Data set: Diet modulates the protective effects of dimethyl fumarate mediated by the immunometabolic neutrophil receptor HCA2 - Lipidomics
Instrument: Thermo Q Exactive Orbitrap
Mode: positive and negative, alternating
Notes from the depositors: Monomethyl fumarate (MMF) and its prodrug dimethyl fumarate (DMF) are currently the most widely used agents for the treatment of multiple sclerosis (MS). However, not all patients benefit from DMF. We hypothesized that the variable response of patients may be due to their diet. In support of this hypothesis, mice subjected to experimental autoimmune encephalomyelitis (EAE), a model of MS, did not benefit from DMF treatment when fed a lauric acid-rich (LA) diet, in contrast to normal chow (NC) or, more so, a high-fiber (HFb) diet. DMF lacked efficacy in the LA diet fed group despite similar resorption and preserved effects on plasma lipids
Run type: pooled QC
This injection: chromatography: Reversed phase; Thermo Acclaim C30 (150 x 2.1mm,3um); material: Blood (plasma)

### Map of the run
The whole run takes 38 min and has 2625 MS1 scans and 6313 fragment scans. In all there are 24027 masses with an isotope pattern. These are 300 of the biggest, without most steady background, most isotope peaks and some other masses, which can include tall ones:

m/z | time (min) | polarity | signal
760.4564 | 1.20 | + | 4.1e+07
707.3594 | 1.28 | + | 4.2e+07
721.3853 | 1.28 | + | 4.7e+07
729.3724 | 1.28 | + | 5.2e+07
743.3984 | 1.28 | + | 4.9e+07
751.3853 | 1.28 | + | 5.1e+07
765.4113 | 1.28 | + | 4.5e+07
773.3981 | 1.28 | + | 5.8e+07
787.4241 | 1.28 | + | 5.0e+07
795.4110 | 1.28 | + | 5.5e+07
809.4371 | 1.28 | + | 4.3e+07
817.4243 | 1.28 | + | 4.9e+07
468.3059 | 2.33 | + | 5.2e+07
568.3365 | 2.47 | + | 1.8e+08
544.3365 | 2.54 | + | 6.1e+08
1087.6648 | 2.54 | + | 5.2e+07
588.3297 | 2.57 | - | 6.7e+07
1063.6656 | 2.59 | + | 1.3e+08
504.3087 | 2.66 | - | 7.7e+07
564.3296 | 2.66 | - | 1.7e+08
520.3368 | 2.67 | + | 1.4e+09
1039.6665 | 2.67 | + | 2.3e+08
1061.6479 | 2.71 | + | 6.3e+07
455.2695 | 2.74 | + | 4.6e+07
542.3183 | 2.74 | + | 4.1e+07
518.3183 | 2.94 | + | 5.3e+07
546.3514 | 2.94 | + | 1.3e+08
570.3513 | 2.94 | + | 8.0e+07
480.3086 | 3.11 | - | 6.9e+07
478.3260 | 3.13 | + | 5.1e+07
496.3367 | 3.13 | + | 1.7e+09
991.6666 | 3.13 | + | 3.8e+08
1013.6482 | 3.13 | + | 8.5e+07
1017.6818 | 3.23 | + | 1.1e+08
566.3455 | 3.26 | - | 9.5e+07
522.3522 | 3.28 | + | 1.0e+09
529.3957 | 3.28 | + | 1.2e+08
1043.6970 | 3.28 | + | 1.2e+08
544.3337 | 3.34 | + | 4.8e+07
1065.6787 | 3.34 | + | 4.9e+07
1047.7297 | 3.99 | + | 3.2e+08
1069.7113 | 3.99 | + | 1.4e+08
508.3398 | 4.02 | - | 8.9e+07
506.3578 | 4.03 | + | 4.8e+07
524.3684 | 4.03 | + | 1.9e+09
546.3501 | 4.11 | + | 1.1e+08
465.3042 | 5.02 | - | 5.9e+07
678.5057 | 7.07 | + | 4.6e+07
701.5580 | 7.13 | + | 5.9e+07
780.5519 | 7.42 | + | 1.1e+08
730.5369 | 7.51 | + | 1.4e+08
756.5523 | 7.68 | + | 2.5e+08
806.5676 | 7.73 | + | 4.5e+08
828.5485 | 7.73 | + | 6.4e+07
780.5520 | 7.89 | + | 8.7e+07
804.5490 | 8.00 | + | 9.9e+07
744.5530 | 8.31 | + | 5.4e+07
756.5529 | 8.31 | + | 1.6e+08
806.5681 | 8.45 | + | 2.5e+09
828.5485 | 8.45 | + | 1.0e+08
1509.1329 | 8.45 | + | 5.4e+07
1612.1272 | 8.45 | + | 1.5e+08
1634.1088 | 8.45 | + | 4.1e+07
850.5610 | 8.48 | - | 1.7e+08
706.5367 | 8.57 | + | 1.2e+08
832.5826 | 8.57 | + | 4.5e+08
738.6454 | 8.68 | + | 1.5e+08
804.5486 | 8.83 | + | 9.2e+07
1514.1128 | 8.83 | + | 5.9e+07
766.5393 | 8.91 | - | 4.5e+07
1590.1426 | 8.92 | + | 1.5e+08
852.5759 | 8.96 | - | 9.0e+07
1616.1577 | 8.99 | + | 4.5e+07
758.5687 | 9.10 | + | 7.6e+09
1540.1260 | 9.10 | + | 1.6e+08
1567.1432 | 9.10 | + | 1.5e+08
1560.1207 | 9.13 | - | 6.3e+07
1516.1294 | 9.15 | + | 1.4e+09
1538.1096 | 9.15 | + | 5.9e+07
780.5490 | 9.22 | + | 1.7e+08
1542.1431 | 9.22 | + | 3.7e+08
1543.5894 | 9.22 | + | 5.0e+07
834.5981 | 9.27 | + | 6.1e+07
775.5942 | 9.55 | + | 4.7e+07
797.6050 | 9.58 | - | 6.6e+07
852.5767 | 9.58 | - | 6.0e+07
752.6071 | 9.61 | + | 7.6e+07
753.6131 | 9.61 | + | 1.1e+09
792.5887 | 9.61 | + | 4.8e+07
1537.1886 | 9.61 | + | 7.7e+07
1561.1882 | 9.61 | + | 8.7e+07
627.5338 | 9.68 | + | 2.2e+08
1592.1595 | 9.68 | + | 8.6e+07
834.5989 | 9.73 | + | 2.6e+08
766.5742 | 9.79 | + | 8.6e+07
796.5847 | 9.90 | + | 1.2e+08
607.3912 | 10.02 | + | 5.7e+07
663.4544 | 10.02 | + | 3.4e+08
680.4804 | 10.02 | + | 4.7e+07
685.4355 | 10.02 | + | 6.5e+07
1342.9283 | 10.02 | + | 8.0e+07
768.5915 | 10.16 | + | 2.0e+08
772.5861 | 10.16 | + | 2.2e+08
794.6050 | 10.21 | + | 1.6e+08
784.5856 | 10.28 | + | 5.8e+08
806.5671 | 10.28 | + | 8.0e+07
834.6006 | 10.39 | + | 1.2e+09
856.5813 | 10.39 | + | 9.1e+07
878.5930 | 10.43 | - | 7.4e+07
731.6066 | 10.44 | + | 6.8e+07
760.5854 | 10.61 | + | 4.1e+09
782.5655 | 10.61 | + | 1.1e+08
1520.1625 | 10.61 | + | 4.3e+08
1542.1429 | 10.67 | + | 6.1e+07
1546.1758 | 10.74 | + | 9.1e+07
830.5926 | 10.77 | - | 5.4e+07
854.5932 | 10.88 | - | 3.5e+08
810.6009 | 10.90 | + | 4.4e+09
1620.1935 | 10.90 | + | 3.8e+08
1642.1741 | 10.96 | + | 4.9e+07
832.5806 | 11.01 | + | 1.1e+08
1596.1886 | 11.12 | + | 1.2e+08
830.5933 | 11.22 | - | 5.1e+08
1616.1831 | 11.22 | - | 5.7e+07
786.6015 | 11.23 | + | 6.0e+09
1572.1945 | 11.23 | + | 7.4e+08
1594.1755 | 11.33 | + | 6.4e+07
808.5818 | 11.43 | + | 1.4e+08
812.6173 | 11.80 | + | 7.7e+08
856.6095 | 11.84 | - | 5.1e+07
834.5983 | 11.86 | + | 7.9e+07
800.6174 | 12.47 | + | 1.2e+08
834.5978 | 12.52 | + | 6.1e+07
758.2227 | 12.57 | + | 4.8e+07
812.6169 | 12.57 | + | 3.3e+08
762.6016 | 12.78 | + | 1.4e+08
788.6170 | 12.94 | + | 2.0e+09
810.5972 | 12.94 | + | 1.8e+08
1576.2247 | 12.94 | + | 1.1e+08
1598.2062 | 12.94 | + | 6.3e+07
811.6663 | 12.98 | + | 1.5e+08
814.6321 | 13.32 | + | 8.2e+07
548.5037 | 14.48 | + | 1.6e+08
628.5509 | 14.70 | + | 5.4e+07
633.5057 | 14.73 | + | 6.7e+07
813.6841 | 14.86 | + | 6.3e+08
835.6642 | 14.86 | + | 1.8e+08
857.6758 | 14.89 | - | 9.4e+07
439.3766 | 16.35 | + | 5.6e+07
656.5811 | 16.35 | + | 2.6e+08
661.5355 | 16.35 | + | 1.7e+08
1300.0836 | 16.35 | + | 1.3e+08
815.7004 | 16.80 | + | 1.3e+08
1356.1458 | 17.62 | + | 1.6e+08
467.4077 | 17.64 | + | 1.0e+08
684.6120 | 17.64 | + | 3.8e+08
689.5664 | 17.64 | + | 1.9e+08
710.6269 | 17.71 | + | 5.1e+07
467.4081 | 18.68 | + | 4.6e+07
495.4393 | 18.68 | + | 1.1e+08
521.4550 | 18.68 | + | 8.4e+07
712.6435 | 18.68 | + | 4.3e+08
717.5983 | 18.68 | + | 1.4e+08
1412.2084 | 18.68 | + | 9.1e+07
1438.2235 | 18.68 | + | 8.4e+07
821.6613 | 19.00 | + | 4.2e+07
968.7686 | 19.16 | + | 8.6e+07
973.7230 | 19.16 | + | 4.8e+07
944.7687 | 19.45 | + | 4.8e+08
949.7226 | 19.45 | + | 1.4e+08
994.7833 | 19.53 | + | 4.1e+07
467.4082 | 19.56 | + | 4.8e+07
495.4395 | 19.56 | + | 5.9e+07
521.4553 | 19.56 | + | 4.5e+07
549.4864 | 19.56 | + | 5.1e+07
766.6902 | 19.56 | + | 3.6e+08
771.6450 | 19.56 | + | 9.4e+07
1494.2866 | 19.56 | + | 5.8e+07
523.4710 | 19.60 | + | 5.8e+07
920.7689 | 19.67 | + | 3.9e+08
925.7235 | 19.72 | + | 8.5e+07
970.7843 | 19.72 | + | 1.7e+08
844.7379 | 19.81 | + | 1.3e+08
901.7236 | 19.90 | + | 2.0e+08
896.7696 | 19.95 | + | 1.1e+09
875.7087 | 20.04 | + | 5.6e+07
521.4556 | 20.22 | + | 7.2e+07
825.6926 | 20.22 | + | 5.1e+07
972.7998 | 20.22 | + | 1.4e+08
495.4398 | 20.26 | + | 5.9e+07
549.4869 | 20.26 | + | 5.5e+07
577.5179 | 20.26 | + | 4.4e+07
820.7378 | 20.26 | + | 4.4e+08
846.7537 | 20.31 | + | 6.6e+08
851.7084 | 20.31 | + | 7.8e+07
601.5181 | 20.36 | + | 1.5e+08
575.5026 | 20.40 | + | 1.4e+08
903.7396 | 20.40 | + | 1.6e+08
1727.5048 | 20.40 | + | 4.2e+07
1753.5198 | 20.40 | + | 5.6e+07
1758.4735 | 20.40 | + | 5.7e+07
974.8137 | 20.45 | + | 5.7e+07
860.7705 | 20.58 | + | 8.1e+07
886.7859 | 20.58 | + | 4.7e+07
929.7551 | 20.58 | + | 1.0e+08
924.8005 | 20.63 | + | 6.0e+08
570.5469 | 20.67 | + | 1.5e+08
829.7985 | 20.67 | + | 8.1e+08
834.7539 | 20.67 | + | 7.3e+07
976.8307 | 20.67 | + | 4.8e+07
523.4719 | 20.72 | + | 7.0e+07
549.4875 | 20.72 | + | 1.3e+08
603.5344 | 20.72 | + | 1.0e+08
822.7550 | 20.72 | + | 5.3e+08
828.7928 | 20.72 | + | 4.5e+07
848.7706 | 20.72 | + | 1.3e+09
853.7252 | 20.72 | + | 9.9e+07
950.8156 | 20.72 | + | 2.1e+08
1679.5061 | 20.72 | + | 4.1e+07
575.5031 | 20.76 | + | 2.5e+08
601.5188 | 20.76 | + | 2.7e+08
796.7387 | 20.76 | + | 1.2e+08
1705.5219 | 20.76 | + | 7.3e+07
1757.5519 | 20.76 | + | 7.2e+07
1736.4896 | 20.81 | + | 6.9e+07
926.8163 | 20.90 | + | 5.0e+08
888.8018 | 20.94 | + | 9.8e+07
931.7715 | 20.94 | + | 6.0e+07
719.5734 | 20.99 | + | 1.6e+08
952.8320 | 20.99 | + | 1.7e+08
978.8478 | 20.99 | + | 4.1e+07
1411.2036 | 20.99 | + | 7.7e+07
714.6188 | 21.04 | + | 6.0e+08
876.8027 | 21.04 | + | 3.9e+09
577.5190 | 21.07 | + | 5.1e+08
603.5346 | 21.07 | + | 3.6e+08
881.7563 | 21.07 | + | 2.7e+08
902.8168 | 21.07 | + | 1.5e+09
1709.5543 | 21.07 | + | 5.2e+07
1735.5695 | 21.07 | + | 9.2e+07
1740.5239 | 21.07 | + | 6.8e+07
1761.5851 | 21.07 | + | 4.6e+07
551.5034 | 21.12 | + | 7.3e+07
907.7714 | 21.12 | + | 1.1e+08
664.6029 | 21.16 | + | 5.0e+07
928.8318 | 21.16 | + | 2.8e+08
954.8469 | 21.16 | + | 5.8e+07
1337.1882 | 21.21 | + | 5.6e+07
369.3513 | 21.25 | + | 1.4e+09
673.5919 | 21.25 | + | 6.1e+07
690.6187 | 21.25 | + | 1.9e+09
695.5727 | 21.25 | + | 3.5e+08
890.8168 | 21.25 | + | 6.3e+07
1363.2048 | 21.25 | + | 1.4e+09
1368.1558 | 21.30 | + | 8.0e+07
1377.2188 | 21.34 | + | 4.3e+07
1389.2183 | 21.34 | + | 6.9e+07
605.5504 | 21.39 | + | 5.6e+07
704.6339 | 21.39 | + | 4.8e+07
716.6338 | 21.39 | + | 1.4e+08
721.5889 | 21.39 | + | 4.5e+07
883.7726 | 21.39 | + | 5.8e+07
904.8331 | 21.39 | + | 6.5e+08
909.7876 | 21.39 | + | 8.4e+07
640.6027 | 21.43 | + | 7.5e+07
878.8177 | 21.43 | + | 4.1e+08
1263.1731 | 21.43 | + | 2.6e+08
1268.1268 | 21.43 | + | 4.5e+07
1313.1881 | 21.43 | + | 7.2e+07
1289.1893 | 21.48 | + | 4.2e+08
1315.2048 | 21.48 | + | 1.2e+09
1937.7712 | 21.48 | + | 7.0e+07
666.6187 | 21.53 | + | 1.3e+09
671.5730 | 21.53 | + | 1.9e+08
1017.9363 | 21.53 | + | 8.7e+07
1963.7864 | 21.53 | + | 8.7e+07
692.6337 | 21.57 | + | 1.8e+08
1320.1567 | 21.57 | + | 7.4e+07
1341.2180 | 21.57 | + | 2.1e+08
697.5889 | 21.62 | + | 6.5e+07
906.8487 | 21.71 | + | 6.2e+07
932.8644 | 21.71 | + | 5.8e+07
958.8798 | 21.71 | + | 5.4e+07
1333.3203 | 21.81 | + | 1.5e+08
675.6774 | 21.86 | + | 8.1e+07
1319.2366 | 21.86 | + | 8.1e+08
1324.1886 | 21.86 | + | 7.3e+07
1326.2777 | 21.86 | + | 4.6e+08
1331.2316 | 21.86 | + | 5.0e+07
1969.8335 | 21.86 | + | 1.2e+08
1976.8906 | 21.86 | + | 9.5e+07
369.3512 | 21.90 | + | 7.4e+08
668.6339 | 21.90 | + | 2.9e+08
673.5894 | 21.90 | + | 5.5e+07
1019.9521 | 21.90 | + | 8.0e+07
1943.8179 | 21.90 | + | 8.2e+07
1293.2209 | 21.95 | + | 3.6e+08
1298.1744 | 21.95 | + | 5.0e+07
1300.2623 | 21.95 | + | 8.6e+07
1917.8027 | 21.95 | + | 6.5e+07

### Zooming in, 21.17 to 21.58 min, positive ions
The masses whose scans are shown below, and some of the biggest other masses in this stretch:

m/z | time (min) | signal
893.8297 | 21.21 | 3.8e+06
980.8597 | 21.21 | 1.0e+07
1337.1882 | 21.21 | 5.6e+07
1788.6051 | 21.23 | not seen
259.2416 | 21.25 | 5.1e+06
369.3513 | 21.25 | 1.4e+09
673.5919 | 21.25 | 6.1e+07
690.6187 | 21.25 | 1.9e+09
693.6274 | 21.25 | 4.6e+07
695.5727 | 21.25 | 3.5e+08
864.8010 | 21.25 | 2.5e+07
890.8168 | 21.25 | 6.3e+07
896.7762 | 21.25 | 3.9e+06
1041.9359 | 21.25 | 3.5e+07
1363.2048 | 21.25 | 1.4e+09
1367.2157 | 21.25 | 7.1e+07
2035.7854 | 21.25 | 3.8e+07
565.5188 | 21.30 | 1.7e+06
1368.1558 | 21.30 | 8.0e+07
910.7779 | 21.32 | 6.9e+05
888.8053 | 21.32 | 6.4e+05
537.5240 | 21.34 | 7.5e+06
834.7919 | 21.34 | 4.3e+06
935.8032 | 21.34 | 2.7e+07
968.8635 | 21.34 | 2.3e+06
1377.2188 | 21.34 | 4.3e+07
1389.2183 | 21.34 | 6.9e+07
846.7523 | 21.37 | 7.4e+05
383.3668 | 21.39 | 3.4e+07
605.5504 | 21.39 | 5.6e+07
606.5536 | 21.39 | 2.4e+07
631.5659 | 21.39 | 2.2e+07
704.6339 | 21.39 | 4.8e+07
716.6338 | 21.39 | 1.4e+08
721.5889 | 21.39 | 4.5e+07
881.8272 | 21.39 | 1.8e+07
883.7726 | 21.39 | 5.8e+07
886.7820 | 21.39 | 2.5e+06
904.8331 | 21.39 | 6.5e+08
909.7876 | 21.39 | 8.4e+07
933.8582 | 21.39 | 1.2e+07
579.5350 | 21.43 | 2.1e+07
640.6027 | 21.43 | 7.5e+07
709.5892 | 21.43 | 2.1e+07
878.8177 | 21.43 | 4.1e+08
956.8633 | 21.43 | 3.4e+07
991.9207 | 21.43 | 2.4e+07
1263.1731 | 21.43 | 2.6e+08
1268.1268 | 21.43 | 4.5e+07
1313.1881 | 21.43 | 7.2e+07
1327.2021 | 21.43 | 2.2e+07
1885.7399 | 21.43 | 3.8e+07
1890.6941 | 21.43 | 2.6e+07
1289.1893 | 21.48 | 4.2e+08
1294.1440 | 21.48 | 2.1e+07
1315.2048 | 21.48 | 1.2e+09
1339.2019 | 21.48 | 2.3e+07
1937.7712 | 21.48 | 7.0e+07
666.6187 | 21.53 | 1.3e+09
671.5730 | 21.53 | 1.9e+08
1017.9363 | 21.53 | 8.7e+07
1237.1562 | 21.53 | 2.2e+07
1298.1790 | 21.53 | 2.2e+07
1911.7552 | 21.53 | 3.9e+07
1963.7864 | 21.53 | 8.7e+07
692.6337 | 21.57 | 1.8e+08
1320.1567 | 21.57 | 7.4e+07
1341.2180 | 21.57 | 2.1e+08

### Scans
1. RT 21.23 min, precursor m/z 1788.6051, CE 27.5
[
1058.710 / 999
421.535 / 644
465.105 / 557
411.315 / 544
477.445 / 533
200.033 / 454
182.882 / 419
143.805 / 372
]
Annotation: Tentative composition C87H101Cl3N11O24+. Some main peaks are unassigned, so the spectrum may be mixed.

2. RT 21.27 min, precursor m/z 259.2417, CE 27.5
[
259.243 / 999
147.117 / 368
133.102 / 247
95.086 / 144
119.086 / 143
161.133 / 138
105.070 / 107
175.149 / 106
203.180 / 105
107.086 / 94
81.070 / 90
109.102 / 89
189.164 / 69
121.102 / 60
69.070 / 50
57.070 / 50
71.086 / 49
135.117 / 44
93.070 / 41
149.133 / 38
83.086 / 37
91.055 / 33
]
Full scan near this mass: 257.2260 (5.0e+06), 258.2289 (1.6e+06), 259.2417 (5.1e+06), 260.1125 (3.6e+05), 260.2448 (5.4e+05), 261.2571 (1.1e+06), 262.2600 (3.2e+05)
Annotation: The ion is C19H31+. (p = 0.95).
Assigned peaks:
  57.070 = C4H9+
  69.070 = C5H9+
  71.086 = C5H11+
  81.070 = C6H9+
  83.086 = C6H11+
  91.055 = C7H7+
  93.070 = C7H9+
  95.086 = C7H11+
  105.070 = C8H9+
  107.086 = C8H11+
  109.102 = C8H13+
  119.086 = C9H11+
  121.102 = C9H13+
  133.102 = C10H13+
  135.117 = C10H15+
  147.117 = C11H15+
  149.133 = C11H17+
  161.133 = C12H17+ loss of C7H14
  175.149 = C13H19+ loss of C6H12
  189.164 = C14H21+ loss of C5H10
  203.180 = C15H23+ loss of C4H8
  259.243 = C19H31+ precursor

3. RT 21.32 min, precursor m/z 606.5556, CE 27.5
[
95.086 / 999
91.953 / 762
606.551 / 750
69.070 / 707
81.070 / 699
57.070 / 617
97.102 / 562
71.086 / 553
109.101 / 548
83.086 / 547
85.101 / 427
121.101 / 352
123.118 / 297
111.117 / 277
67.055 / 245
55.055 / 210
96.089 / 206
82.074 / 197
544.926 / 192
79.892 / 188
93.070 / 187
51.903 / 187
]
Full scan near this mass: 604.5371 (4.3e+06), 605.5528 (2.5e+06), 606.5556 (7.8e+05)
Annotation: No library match. Formula: undetermined. Low-mass fragments fit 123.118 C9H15+, 121.101 C9H13+, 111.117 C8H15+, 109.101 C8H13+, 97.102 C7H13+, 95.086 C7H11+, 93.070 C7H9+, 85.101 C6H13+, 83.086 C6H11+, 81.070 C6H9+, 71.086 C5H11+, 69.070 C5H9+, 67.055 C5H7+, 57.070 C4H9+, 55.055 C4H7+.

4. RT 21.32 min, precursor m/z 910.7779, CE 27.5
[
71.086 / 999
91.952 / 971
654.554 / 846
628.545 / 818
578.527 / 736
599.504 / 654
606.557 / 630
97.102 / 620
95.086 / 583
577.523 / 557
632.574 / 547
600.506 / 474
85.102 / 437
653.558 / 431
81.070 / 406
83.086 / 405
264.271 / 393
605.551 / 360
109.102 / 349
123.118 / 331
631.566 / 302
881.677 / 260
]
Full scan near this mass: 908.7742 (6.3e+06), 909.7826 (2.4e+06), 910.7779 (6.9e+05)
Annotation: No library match. Formula: undetermined. Low-mass fragments fit 123.118 C9H15+, 109.102 C8H13+, 97.102 C7H13+, 95.086 C7H11+, 85.102 C6H13+, 83.086 C6H11+, 81.070 C6H9+, 71.086 C5H11+.

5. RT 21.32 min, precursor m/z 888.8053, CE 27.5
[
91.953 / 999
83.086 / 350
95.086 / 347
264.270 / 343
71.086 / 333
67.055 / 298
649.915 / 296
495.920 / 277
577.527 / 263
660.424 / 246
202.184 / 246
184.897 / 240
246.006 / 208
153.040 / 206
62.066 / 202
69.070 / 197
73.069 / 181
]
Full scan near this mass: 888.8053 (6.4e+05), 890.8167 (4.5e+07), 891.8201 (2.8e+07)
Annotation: The ion is C56H106NO6+. A better scan would help confirm this. Some main peaks are unassigned, so the spectrum may be mixed.

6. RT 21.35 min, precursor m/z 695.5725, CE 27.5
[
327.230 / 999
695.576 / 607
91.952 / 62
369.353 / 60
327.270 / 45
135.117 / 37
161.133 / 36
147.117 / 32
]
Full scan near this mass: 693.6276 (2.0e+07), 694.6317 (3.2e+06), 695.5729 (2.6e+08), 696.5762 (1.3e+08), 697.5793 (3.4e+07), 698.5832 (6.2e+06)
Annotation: Likely the lipid CE 20:4 (C47H76O2, [M+Na]+). (p = 0.71).
Assigned peaks:
  327.270 = C23H35O+
  695.576 = C47H76NaO2+ precursor

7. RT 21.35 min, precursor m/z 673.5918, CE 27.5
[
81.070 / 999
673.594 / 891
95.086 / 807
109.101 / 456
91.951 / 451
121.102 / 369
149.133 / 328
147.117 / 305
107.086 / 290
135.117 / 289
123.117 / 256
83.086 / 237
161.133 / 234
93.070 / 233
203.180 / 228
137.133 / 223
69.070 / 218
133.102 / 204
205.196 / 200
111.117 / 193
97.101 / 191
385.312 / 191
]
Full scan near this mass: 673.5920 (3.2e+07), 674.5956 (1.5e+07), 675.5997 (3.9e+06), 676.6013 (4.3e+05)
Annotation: Comes out with scan 6, and the two masses fit one molecule, C47H76O2, as [M+Na]+ there and [M+H]+ here. Likely the lipid CE 20:4 (C47H76O2, [M+H]+). (p = 0.81).
Assigned peaks:
  69.070 = C5H9+
  81.070 = C6H9+
  83.086 = C6H11+
  93.070 = C7H9+
  95.086 = C7H11+
  97.101 = C7H13+
  107.086 = C8H11+
  109.101 = C8H13+
  111.117 = C8H15+
  121.102 = C9H13+
  123.117 = C9H15+
  133.102 = C10H13+
  135.117 = C10H15+
  137.133 = C10H17+
  147.117 = C11H15+
  149.133 = C11H17+
  161.133 = C12H17+
  203.180 = C15H23+
  205.196 = C15H25+
  385.312 = C26H41O2+
  673.594 = C47H77O2+ precursor

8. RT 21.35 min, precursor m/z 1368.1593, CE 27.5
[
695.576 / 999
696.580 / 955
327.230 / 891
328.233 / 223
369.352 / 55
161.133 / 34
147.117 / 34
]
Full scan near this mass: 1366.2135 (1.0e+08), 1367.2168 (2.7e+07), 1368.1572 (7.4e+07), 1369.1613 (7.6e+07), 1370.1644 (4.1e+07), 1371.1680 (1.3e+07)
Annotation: Appears at about the same time as scan 6, and the two masses fit one molecule, C47H76O2, as [M+Na]+ there and [2M+Na]+ here. So this ion is probably C94H152NaO4+.

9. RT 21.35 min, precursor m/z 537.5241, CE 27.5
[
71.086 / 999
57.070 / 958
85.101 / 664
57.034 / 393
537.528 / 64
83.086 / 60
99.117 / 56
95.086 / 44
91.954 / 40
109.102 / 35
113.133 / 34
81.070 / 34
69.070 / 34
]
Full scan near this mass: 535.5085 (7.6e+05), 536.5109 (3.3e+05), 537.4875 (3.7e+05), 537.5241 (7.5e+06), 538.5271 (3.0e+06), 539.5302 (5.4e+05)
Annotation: Tentative composition C35H69O3+. (p = 0.60).
Assigned peaks:
  57.034 = C3H5O+
  57.070 = C4H9+
  71.086 = C5H11+
  83.086 = C6H11+
  85.101 = C6H13+
  95.086 = C7H11+
  99.117 = C7H15+
  537.528 = C35H69O3+ precursor

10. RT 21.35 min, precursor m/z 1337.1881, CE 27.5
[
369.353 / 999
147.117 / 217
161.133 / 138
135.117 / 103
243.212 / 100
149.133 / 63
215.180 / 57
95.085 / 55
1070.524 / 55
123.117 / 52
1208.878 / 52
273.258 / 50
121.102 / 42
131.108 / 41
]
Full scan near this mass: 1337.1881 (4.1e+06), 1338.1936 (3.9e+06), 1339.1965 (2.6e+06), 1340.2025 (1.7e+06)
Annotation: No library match. Formula: undetermined. Low-mass fragments fit 161.133 C12H17+, 149.133 C11H17+, 95.085 C7H11+.

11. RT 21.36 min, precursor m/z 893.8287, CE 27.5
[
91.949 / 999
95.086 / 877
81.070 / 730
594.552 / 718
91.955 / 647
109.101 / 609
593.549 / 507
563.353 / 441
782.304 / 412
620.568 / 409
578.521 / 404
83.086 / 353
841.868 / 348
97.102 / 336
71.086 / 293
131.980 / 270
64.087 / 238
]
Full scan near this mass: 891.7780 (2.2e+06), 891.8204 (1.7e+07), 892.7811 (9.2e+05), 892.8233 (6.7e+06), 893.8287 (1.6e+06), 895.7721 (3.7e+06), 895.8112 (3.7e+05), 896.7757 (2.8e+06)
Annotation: The ion is C55H109N2O6+. This ion alone may not settle the call. (p = 0.92).
Assigned peaks:
  71.086 = C5H11+
  81.070 = C6H9+
  83.086 = C6H11+
  95.086 = C7H11+
  97.102 = C7H13+
  109.101 = C8H13+
  593.549 = C38H73O4+
  594.552 = C37H72NO4+
  620.568 = C39H74NO4+

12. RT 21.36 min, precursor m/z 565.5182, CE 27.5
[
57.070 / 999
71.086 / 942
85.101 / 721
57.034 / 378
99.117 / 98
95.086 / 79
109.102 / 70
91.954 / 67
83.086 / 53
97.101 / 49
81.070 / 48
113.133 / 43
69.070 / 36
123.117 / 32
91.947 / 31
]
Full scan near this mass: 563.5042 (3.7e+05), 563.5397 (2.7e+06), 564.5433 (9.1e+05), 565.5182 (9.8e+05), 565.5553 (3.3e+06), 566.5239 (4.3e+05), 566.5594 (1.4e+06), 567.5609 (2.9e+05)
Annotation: Tentative composition C36H69O4+. The spectrum may be mixed.
Assigned peaks:
  57.034 = C3H5O+
  57.070 = C4H9+
  71.086 = C5H11+
  81.070 = C6H9+
  83.086 = C6H11+
  85.101 = C6H13+
  95.086 = C7H11+
  97.101 = C7H13+
  99.117 = C7H15+
  109.102 = C8H13+
  113.133 = C8H17+

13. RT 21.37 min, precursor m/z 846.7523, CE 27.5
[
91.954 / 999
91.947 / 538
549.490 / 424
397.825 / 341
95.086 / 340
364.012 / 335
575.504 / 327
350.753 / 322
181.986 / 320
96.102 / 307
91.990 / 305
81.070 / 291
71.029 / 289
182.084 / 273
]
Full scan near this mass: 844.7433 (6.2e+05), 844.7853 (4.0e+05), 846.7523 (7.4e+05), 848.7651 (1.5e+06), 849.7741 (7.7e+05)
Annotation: Tentative composition C53H100NO6+. Some main peaks are unassigned, so the spectrum may be mixed.

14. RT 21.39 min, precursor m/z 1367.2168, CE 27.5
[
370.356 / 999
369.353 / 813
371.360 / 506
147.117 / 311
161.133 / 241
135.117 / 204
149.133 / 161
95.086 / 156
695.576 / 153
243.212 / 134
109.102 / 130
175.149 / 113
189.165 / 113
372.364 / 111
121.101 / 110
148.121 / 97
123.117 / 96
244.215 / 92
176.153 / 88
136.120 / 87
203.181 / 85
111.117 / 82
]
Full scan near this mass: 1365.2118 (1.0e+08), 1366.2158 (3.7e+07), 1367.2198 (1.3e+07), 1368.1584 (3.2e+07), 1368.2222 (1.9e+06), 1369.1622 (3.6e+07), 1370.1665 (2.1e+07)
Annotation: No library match. Formula: undetermined. Low-mass fragments fit 161.133 C12H17+, 149.133 C11H17+, 147.117 C11H15+, 135.117 C10H15+, 123.117 C9H15+, 121.101 C9H13+, 111.117 C8H15+, 109.102 C8H13+, 95.086 C7H11+.

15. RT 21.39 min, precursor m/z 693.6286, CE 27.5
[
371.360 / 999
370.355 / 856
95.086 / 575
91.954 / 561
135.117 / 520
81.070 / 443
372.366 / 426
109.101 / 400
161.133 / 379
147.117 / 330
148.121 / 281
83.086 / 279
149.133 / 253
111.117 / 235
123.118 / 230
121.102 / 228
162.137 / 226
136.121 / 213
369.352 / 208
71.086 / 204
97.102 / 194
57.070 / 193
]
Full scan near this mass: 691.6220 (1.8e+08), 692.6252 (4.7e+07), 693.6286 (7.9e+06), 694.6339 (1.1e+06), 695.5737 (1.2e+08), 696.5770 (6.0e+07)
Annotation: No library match. Formula: undetermined. Low-mass fragments fit 161.133 C12H17+, 149.133 C11H17+, 147.117 C11H15+, 135.117 C10H15+, 123.118 C9H15+, 121.102 C9H13+, 111.117 C8H15+, 109.101 C8H13+, 97.102 C7H13+, 95.086 C7H11+, 83.086 C6H11+, 81.070 C6H9+, 71.086 C5H11+, 57.070 C4H9+.

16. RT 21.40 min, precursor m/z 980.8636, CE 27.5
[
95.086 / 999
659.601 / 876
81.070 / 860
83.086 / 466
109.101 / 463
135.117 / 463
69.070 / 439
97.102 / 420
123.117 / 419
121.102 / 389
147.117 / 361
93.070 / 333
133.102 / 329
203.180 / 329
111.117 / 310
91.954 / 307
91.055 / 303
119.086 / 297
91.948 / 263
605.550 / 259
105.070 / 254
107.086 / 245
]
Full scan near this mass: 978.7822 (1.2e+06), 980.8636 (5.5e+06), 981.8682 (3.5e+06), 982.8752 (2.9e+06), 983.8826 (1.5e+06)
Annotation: Tentative composition C63H114NO6+.
Assigned peaks:
  69.070 = C5H9+
  81.070 = C6H9+
  83.086 = C6H11+
  91.055 = C7H7+
  93.070 = C7H9+
  95.086 = C7H11+
  97.102 = C7H13+
  105.070 = C8H9+
  107.086 = C8H11+
  109.101 = C8H13+
  111.117 = C8H15+
  119.086 = C9H11+
  121.102 = C9H13+
  123.117 = C9H15+
  133.102 = C10H13+
  135.117 = C10H15+
  147.117 = C11H15+
  203.180 = C15H23+
  605.550 = C39H73O4+
  659.601 = C43H79O4+

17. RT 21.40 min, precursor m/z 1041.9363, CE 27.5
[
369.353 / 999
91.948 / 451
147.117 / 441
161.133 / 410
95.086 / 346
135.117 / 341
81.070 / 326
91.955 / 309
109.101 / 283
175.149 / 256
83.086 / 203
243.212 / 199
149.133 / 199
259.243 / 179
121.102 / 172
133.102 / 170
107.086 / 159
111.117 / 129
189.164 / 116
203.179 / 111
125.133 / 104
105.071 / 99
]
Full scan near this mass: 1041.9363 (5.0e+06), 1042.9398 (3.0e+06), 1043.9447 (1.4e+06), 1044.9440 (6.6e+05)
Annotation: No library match. Formula: undetermined. Low-mass fragments fit 161.133 C12H17+, 149.133 C11H17+, 135.117 C10H15+, 133.102 C10H13+, 125.133 C9H17+, 121.102 C9H13+, 111.117 C8H15+, 109.101 C8H13+, 107.086 C8H11+, 105.071 C8H9+, 95.086 C7H11+, 83.086 C6H11+, 81.070 C6H9+.

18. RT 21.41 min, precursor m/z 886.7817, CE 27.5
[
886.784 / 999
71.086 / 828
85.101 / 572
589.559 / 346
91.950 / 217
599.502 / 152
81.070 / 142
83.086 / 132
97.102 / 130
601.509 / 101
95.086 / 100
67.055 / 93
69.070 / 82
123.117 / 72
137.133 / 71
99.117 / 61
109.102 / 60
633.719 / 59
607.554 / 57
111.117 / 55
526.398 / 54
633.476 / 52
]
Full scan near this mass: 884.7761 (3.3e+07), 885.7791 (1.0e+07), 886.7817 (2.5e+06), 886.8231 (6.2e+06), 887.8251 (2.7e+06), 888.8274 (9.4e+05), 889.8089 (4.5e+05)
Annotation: Tentative composition C54H105NNaO6+. This ion alone may not settle the call. (p = 0.79) The spectrum may be mixed.
Assigned peaks:
  67.055 = C5H7+
  69.070 = C5H9+
  71.086 = C5H11+
  81.070 = C6H9+
  83.086 = C6H11+
  85.101 = C6H13+
  95.086 = C7H11+
  97.102 = C7H13+
  99.117 = C7H15+
  109.102 = C8H13+
  111.117 = C8H15+
  123.117 = C9H15+
  137.133 = C10H17+
  599.502 = C37H68NaO4+
  886.784 = C54H105NNaO6+ precursor

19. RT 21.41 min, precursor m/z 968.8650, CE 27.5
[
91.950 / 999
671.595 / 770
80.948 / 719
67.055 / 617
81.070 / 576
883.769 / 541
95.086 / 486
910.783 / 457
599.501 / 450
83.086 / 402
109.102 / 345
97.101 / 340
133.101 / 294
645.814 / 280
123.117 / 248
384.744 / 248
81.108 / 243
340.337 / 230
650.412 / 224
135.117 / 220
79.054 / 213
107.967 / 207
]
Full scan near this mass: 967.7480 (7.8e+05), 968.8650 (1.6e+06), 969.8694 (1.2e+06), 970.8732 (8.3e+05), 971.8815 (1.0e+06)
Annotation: The ion is C62H114NO6+. (p = 0.94). Class: Glycerolipids.
Assigned peaks:
  67.055 = C5H7+
  79.054 = C6H7+
  81.070 = C6H9+
  83.086 = C6H11+
  95.086 = C7H11+
  97.101 = C7H13+
  109.102 = C8H13+
  123.117 = C9H15+
  133.101 = C10H13+
  135.117 = C10H15+
  599.501 = C39H67O4+
  671.595 = C44H79O4+
  910.783 = C58H104NO6+ loss of C4H10

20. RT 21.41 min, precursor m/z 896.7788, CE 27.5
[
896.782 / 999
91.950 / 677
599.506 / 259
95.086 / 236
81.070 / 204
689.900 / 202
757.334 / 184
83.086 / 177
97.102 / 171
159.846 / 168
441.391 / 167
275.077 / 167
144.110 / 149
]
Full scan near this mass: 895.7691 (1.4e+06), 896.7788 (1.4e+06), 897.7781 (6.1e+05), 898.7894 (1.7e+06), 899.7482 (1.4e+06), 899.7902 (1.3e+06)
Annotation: Tentative composition C56H104NaO6+. What was isolated is the M+1 isotope of that ion.

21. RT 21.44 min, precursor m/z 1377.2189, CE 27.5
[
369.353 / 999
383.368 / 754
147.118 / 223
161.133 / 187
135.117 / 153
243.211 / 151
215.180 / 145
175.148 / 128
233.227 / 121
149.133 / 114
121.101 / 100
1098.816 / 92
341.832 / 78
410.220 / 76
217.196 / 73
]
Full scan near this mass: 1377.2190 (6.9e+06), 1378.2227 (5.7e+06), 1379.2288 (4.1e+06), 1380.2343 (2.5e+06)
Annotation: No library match. Formula: undetermined. Low-mass fragments fit 161.133 C12H17+, 149.133 C11H17+, 147.118 C11H15+, 135.117 C10H15+.

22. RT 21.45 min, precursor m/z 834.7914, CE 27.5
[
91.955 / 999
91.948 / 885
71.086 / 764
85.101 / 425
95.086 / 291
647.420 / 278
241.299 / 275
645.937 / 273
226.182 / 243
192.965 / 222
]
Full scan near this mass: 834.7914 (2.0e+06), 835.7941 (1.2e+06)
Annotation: Tentative composition C53H104NO5+. A better scan would help confirm this. Some main peaks are unassigned, so the spectrum may be mixed.

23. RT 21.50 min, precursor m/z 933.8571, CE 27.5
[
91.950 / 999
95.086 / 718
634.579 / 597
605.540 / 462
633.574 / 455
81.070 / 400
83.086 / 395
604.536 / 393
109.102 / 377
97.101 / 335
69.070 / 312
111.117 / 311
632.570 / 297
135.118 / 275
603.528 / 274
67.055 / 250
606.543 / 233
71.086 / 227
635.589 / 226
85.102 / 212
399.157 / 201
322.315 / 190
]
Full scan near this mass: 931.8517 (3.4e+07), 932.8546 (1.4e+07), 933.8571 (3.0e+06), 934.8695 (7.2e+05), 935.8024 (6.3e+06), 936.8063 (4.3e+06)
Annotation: The ion is C58H113N2O6+. This ion alone may not settle the call. (p = 0.92).
Assigned peaks:
  67.055 = C5H7+
  69.070 = C5H9+
  71.086 = C5H11+
  81.070 = C6H9+
  83.086 = C6H11+
  85.102 = C6H13+
  95.086 = C7H11+
  97.101 = C7H13+
  109.102 = C8H13+
  111.117 = C8H15+
  135.118 = C10H15+
  603.528 = C34H71N2O6+
  604.536 = C38H70NO4+
  606.543 = C38H72NO4+
  634.579 = C40H76NO4+

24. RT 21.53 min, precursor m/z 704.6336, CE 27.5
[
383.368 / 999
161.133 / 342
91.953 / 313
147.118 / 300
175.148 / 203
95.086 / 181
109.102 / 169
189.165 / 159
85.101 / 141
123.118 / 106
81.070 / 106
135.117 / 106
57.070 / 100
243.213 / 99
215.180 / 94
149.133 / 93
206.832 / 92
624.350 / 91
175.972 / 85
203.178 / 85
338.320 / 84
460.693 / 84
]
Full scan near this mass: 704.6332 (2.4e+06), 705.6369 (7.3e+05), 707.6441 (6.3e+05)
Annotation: C48H82NO2+; most likely C48H78O2 as [M+NH4]+. No structure assigned. (p = 0.95). Class: Steroids and steroid derivatives.
Candidates for C48H78O2 [M+NH4]+, with the chance of each:
  CCCCCC=CCC=CCC=CCCCCCCC(=O)OC1CCC2(C)C(=CCC3C2CCC2(C)C(C(C)C=CC(C)C(C)C)CCC32)C1, p=50%
  CCC=CCC=CCC=CCC=CCCCCCC(=O)OC1CCC2(C)C(=CCC3C2CCC2(C)C(C(C)CCC(CC)C(C)C)CCC32)C1, p=6%
  not listed, p=44%
Assigned peaks:
  57.070 = C4H9+
  81.070 = C6H9+
  85.101 = C6H13+
  95.086 = C7H11+
  109.102 = C8H13+
  123.118 = C9H15+
  135.117 = C10H15+
  147.118 = C11H15+
  149.133 = C11H17+
  161.133 = C12H17+
  175.148 = C13H19+
  189.165 = C14H21+
  215.180 = C16H23+
  243.213 = C18H27+
  383.368 = C28H47+

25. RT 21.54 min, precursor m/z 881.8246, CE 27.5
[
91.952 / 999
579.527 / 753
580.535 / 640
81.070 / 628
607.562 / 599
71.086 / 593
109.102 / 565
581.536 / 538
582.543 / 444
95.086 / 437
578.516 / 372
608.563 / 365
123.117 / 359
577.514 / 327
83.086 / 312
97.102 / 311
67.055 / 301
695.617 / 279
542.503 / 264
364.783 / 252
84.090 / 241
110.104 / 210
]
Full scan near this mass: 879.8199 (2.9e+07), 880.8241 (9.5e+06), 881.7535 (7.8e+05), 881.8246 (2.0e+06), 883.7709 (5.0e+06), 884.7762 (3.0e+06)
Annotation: Tentative composition C54H109N2O6+. This ion alone may not settle the call. (p = 0.77).
Assigned peaks:
  67.055 = C5H7+
  71.086 = C5H11+
  81.070 = C6H9+
  83.086 = C6H11+
  95.086 = C7H11+
  97.102 = C7H13+
  109.102 = C8H13+
  123.117 = C9H15+
  577.514 = C32H69N2O6+
  580.535 = C36H70NO4+
  582.543 = C36H72NO4+
  608.563 = C38H74NO4+
  695.617 = C43H83O6+

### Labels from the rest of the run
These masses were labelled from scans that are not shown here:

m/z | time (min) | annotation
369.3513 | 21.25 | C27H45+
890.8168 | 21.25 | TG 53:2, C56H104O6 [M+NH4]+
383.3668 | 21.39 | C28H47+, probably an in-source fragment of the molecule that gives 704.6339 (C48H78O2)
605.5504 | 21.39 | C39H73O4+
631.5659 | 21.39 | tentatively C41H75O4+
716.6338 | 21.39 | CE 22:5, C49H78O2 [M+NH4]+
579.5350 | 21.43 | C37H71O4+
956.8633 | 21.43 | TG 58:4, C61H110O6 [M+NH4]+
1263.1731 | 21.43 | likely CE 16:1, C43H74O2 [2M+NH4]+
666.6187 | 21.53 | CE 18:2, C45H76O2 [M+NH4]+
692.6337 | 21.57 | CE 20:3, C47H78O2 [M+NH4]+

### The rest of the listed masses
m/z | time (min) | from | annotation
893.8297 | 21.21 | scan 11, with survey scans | probably an isotope peak of 890.8168, and not the ion that its scan alone suggests
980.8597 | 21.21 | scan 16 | tentatively C63H114NO6+
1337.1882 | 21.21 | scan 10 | not assigned
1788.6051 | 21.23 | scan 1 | tentatively C87H101Cl3N11O24+ (the spectrum may be mixed) (not in the survey scan, so doubtful)
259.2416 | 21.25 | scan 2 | C19H31+
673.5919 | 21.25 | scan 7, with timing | probably [M+H]+ of the molecule that gives 695.5727 (likely CE 20:4)
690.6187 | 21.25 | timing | probably [M+NH4]+ of the molecule that gives 695.5727 (likely CE 20:4)
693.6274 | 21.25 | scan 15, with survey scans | probably an isotope peak of 690.6187
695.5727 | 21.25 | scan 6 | likely CE 20:4, C47H76O2 [M+Na]+
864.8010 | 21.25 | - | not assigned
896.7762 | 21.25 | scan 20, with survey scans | probably an isotope peak of 895.7692
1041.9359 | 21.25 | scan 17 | not assigned
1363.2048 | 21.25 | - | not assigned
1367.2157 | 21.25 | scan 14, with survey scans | probably an isotope peak of 1363.2048
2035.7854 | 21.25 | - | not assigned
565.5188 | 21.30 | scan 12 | tentatively C36H69O4+ (the spectrum may be mixed)
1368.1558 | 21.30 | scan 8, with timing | probably [2M+Na]+ of the molecule that gives 695.5727 (likely CE 20:4)
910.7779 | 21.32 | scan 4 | not assigned
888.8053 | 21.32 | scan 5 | probably C56H106NO6+ (the spectrum may be mixed)
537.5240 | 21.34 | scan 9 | tentatively C35H69O3+
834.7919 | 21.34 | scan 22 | tentatively C53H104NO5+ (the spectrum may be mixed)
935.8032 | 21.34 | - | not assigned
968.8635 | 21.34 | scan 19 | C62H114NO6+
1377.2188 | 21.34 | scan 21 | not assigned
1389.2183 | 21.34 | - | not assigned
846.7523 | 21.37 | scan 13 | tentatively C53H100NO6+ (the spectrum may be mixed)
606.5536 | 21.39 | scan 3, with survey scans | probably an isotope peak of 605.5504
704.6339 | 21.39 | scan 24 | probably C48H78O2 [M+NH4]+
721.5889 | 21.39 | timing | probably [M+Na]+ of the molecule that gives 716.6338 (CE 22:5)
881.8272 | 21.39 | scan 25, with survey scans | probably an isotope peak of 878.8177, and not the ion that its scan alone suggests
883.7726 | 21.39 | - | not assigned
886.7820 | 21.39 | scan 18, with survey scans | probably an isotope peak of 883.7726, and not the ion that its scan alone suggests
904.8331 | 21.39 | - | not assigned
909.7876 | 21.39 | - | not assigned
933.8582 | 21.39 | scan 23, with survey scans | probably an isotope peak of 930.8480, and not the ion that its scan alone suggests
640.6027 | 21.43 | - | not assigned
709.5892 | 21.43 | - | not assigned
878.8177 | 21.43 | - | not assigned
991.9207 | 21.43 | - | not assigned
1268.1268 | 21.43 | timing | probably [2M+Na]+ of the molecule that gives 1263.1731 (likely CE 16:1)
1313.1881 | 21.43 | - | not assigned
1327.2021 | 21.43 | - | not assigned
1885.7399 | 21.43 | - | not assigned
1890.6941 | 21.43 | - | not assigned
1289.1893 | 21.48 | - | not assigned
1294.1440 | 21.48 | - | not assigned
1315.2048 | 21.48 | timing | probably [2M+NH4]+ of the molecule that gives 666.6187 (CE 18:2)
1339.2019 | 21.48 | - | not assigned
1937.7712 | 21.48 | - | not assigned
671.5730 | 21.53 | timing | probably [M+Na]+ of the molecule that gives 666.6187 (CE 18:2)
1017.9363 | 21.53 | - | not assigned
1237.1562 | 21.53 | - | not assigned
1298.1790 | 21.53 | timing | probably [2M+H]+ of the molecule that gives 666.6187 (CE 18:2)
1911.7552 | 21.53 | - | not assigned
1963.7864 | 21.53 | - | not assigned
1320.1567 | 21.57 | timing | probably [2M+Na]+ of the molecule that gives 666.6187 (CE 18:2)
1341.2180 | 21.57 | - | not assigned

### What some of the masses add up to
- At 21.25 min, 4 masses probably come from one molecule, likely CE 20:4 (C47H76O2): 695.5727 [M+Na]+, 673.5919 [M+H]+, 690.6187 [M+NH4]+ and 1368.1558 [2M+Na]+.
- At 21.39 min, 2 masses probably come from one molecule, CE 22:5 (C49H78O2): 716.6338 [M+NH4]+ and 721.5889 [M+Na]+.
- At 21.39 min, 2 masses probably come from one molecule, C48H78O2: 704.6339 [M+NH4]+ and 383.3668 fragment.
- At 21.43 min, 2 masses probably come from one molecule, likely CE 16:1 (C43H74O2): 1263.1731 [2M+NH4]+ and 1268.1268 [2M+Na]+.
- At 21.53 min, 5 masses probably come from one molecule, CE 18:2 (C45H76O2): 666.6187 [M+NH4]+, 671.5730 [M+Na]+, 1298.1790 [2M+H]+, 1320.1567 [2M+Na]+ and 1315.2048 [2M+NH4]+.